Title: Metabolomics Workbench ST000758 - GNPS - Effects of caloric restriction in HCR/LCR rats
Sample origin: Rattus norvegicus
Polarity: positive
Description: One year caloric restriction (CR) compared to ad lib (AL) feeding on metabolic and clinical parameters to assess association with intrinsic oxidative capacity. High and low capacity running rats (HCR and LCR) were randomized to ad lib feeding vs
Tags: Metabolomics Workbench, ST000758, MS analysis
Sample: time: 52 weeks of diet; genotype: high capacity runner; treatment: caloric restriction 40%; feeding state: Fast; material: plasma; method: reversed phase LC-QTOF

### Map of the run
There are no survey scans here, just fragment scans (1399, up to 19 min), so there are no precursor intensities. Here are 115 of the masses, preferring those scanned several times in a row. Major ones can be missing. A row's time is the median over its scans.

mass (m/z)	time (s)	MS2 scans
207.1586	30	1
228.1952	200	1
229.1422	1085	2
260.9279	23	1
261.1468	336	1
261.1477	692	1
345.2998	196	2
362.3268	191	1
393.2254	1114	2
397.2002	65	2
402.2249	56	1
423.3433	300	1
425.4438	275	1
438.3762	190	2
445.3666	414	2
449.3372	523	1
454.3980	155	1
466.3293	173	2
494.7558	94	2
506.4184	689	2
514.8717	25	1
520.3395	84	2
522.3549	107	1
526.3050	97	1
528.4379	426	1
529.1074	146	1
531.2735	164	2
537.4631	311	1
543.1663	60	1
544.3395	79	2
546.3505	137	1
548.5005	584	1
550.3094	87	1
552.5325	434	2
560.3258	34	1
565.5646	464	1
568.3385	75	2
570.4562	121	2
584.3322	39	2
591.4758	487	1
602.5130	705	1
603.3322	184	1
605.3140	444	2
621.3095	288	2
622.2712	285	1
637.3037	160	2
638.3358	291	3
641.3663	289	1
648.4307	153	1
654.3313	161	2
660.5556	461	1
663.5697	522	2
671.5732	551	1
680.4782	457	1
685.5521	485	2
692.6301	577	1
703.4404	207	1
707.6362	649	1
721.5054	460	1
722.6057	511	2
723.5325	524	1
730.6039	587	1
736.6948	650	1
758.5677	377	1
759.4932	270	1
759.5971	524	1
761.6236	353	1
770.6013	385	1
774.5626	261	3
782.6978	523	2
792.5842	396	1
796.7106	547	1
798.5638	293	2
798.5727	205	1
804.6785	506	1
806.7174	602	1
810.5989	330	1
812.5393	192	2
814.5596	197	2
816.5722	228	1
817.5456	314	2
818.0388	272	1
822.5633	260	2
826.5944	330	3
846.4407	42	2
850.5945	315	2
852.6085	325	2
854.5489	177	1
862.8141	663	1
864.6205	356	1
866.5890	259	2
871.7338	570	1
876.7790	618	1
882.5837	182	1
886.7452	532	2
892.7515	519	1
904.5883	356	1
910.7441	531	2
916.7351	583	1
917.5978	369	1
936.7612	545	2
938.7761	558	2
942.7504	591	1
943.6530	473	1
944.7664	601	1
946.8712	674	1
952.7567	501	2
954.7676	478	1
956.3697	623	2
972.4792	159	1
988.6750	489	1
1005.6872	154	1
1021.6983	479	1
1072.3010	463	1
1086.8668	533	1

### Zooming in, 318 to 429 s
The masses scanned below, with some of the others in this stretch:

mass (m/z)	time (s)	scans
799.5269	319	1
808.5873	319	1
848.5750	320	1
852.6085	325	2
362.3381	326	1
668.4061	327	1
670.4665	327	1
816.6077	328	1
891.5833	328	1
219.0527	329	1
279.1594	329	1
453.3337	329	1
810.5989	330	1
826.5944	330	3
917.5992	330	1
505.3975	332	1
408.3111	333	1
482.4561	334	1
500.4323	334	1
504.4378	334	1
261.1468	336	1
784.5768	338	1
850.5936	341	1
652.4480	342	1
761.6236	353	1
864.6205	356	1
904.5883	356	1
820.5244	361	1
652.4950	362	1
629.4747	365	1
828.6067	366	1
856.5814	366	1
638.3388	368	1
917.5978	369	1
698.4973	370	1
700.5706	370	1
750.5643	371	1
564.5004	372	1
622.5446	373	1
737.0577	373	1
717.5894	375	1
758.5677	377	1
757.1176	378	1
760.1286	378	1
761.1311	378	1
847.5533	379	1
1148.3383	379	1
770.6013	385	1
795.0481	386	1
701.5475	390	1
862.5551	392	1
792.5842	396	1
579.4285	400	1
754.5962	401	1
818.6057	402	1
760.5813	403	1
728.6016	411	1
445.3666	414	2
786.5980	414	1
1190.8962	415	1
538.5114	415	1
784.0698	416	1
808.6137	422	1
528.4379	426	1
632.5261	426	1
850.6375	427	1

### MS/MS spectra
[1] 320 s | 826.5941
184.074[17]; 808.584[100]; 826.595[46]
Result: Likely formula C46H84NO9P ([M+H]+, ion C46H85NO9P+). Confidence 0.84.
Peak formulas, by exact mass:
- 184.074 = C5H15NO4P+
- 808.584 = C46H83NO8P+ loss of H2O
- 826.595 = C46H85NO9P+ (precursor)

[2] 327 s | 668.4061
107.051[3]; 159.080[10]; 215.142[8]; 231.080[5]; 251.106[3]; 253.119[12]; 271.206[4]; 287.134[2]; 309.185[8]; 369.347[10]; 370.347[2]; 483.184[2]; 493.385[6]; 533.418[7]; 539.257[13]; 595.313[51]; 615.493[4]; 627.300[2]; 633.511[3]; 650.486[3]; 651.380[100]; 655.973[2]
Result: Tentative formulas, best first: C34H58N3O10+ 0.21. Precursor loses NH3 to 651.380.

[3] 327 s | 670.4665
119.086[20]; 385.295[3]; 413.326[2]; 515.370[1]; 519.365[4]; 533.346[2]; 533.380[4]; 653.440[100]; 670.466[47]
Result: Likely formula C40H60O7 ([M+NH4]+, ion C40H64NO7+). Confidence 0.79.
Peak formulas, by exact mass:
- 119.086 = C9H11+
- 653.440 = C40H61O7+ loss of NH3
- 670.466 = C40H64NO7+ (precursor)

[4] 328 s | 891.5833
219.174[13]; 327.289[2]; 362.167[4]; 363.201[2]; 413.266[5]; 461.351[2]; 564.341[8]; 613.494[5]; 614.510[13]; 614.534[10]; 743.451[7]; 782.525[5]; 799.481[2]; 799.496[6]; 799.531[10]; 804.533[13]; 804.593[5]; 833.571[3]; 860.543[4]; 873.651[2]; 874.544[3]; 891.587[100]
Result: Ion formula probably C46H85NO13P+. The selected precursor is its M+1 isotope peak. Confidence 0.57.

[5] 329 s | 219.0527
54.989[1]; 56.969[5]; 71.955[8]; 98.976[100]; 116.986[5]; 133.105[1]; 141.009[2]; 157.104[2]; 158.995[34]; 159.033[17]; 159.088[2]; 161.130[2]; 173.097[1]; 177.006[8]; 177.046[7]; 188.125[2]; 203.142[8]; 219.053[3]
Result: Reads as metal adduct ion. Confidence 0.60.

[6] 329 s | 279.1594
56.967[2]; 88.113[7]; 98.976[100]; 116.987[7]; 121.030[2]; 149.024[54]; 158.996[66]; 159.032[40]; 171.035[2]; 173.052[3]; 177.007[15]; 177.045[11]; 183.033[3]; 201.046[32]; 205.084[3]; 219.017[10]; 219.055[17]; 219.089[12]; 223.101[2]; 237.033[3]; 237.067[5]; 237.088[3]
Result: Reads as calcium adduct ion (CaC10H27N2O4+). Confidence 0.73.

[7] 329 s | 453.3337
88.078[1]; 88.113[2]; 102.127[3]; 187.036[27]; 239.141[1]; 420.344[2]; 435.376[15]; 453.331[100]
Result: Small ions: 102.127 C6H16N+, 88.113 C5H14N+.

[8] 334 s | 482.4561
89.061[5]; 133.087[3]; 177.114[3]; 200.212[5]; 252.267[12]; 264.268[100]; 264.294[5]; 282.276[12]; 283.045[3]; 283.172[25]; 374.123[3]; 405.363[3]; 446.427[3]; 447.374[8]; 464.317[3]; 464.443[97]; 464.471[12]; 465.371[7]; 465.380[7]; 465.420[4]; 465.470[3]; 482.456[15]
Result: A weak lead: Cer 30:1;O2, C30H59NO3, [M+H]+. A better scan would help confirm this. Confidence 0.55.
Peak formulas, by exact mass:
- 264.268 = C18H34N+
- 464.443 = C30H58NO2+ loss of H2O
- 482.456 = C30H60NO3+ (precursor)

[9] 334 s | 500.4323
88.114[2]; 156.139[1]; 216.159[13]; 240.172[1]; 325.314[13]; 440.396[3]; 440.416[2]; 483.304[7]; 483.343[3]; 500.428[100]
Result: Precursor loses C2H4O2 to 440.416. Small ions: 88.114 C5H14N+.

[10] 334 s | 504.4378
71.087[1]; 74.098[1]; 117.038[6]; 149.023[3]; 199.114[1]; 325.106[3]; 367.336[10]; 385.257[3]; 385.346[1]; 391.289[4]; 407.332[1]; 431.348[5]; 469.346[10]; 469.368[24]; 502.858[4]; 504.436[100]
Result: Comes out with scan 8, and the two masses fit one molecule, C30H59NO3, as [M+H]+ there and [M+Na]+ here. The ion is then C30H59NNaO3+.

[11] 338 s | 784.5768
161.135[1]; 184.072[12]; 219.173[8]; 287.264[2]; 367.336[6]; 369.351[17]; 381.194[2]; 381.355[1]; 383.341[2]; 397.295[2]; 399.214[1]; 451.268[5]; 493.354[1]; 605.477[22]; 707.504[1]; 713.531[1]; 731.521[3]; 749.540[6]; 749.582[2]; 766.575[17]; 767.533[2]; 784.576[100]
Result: Precursor loses H2O to 766.575, H2O + NH3 to 749.540.

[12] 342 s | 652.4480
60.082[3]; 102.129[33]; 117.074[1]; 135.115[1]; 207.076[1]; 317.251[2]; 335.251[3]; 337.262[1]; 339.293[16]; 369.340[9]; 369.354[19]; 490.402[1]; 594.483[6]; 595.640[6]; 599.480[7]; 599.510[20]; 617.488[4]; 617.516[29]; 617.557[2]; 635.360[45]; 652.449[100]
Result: Small ions: 102.129 C6H16N+, 60.082 C3H10N+.

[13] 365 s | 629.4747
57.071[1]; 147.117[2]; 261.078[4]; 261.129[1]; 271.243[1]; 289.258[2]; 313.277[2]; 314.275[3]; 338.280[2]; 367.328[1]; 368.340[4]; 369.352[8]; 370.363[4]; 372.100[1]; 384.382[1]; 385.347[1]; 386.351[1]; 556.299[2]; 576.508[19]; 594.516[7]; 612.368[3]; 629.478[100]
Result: The ion is C37H66NaO6+. Another ion of the same compound would help confirm this.

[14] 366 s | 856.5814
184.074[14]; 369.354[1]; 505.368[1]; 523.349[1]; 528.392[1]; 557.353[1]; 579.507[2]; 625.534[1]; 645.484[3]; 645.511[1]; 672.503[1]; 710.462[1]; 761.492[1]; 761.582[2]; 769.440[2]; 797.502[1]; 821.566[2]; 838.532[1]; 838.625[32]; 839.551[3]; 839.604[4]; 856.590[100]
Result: Ion formula probably C50H83NO8P+.

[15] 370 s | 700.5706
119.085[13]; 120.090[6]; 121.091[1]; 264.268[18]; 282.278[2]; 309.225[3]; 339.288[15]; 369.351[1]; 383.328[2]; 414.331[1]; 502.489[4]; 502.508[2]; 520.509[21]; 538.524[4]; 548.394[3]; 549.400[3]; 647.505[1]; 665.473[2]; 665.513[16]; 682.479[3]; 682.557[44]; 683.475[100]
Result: A weak lead: HexCer 34:1;O2, C40H77NO8, [M+H]+.

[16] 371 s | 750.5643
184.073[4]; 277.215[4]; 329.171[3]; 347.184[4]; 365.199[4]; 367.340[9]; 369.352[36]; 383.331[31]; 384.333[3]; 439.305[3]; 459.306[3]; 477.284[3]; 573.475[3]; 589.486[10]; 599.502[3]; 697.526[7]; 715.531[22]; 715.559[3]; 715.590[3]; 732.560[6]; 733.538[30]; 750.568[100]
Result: Tentative formulas, best first: C47H76NO6+ 0.43; C40H81NO9P+ 0.39. Precursor loses H2O to 732.560, H2O + NH3 to 715.531.

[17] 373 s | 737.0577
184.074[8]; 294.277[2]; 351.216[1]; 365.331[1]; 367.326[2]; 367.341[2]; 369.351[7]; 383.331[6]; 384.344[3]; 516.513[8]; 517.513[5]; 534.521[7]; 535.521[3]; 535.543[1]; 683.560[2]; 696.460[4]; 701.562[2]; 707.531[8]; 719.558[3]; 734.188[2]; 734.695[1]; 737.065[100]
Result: Not annotated.

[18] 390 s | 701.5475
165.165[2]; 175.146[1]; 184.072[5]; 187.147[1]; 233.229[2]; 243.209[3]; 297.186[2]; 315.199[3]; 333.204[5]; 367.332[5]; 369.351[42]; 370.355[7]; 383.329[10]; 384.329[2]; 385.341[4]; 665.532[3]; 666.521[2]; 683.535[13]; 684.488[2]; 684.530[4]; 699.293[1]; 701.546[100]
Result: Tentative formulas, best first: C42H73N2O6+ 0.34.

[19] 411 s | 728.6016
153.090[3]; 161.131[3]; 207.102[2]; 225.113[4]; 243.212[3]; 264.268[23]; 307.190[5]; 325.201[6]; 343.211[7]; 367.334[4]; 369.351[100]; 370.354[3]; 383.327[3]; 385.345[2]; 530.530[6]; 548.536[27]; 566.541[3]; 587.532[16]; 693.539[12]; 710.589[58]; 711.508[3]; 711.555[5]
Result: Likely formula C42H81NO8 ([M+H]+, ion C42H82NO8+). Confidence 0.76. Class: Sphingolipids.
Peak formulas, by exact mass:
- 225.113 = C12H17O4+
- 264.268 = C18H34N+
- 307.190 = C18H27O4+
- 325.201 = C18H29O5+
- 343.211 = C18H31O6+
- 367.334 = C27H43+
- 369.351 = C27H45+
- 530.530 = C36H68NO+
- 710.589 = C42H80NO7+ loss of H2O

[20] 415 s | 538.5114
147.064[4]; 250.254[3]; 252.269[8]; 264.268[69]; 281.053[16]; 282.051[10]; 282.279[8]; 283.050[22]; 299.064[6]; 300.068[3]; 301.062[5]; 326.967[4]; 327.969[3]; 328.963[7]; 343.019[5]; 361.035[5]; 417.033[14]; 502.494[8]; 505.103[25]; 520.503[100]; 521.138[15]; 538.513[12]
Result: Ion formula probably C34H68NO3+. A better scan would help confirm this.

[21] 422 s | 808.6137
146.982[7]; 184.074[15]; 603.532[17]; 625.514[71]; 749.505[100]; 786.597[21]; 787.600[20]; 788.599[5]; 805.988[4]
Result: Ion formula probably C45H88NNaO7P+. Another ion of the same compound would help confirm this.

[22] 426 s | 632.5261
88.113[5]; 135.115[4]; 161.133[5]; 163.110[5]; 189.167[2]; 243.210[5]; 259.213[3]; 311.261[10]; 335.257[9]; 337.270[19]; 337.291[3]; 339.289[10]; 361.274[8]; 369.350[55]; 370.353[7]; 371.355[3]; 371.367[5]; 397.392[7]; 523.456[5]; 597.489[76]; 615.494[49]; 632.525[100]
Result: Likely formula C39H66O5 ([M+NH4]+, ion C39H70NO5+). Confidence 0.91.
Peak formulas, by exact mass:
- 161.133 = C12H17+
- 243.210 = C18H27+
- 311.261 = C19H35O3+
- 335.257 = C21H35O3+
- 337.291 = C25H37+
- 339.289 = C21H39O3+
- 361.274 = C23H37O3+
- 369.350 = C27H45+
- 371.367 = C27H47+
- 523.456 = C36H59O2+
- 597.489 = C39H65O4+ loss of H2O + NH3
- 632.525 = C39H70NO5+ (precursor)

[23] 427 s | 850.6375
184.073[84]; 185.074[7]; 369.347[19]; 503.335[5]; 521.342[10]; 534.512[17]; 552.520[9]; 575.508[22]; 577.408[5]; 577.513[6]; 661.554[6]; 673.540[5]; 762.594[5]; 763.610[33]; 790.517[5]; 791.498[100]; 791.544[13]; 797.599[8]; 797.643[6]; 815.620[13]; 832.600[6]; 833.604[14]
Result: Ion formula probably C49H89NO8P+. A better scan would help confirm this.

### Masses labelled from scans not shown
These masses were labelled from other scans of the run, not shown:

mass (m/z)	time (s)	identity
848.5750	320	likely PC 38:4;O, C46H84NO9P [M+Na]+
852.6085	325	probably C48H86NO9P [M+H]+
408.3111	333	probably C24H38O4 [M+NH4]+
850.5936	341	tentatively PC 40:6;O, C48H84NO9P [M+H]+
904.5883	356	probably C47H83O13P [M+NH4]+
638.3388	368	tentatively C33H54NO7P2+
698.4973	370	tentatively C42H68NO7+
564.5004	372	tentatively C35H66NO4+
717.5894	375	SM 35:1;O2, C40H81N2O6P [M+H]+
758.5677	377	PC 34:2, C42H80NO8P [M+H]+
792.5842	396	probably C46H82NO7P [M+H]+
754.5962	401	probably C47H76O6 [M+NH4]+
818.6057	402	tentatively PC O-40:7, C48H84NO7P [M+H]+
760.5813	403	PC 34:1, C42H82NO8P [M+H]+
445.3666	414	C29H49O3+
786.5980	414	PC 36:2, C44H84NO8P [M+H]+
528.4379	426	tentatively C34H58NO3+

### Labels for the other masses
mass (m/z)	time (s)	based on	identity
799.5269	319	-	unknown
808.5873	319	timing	probably [M+H-H2O]+ of the molecule that gives 848.5750 (likely PC 38:4;O)
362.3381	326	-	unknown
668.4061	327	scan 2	unknown
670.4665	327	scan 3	probably C40H60O7 [M+NH4]+
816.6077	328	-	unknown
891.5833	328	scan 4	perhaps an isotope peak of C46H85NO13P+
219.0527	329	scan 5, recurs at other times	probably a metal adduct ion (perhaps background, or a peak's tail)
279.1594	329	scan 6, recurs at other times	probably a calcium adduct ion (perhaps background, or a peak's tail)
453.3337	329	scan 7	unknown
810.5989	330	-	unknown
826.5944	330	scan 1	probably C46H84NO9P [M+H]+
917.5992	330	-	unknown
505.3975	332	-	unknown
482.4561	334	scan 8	tentatively Cer 30:1;O2, C30H59NO3 [M+H]+
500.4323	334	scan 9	unknown
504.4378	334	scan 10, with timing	probably [M+Na]+ of the molecule that gives 482.4561 (tentatively Cer 30:1;O2)
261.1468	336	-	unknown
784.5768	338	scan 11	unknown
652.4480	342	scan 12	unknown
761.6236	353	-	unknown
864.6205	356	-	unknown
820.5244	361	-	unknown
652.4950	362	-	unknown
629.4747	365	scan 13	probably C37H66NaO6+
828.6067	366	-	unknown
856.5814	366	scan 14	tentatively C50H83NO8P+
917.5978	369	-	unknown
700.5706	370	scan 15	tentatively HexCer 34:1;O2, C40H77NO8 [M+H]+
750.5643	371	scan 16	unknown
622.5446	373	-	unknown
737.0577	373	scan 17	unknown
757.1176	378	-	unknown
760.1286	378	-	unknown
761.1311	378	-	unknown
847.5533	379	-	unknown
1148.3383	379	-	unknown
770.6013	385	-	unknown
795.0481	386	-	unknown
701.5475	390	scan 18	unknown
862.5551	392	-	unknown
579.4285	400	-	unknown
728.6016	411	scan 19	probably C42H81NO8 [M+H]+
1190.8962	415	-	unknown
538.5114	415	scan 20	tentatively C34H68NO3+
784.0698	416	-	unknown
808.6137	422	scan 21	tentatively C45H88NNaO7P+
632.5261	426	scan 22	probably C39H66O5 [M+NH4]+
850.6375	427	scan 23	tentatively C49H89NO8P+

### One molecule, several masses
- At 320 s, 2 masses probably come from one molecule, likely PC 38:4;O (C46H84NO9P): 848.5750 [M+Na]+ and 808.5873 [M+H-H2O]+.
- At 334 s, 2 masses probably come from one molecule, tentatively Cer 30:1;O2 (C30H59NO3): 482.4561 [M+H]+ and 504.4378 [M+Na]+.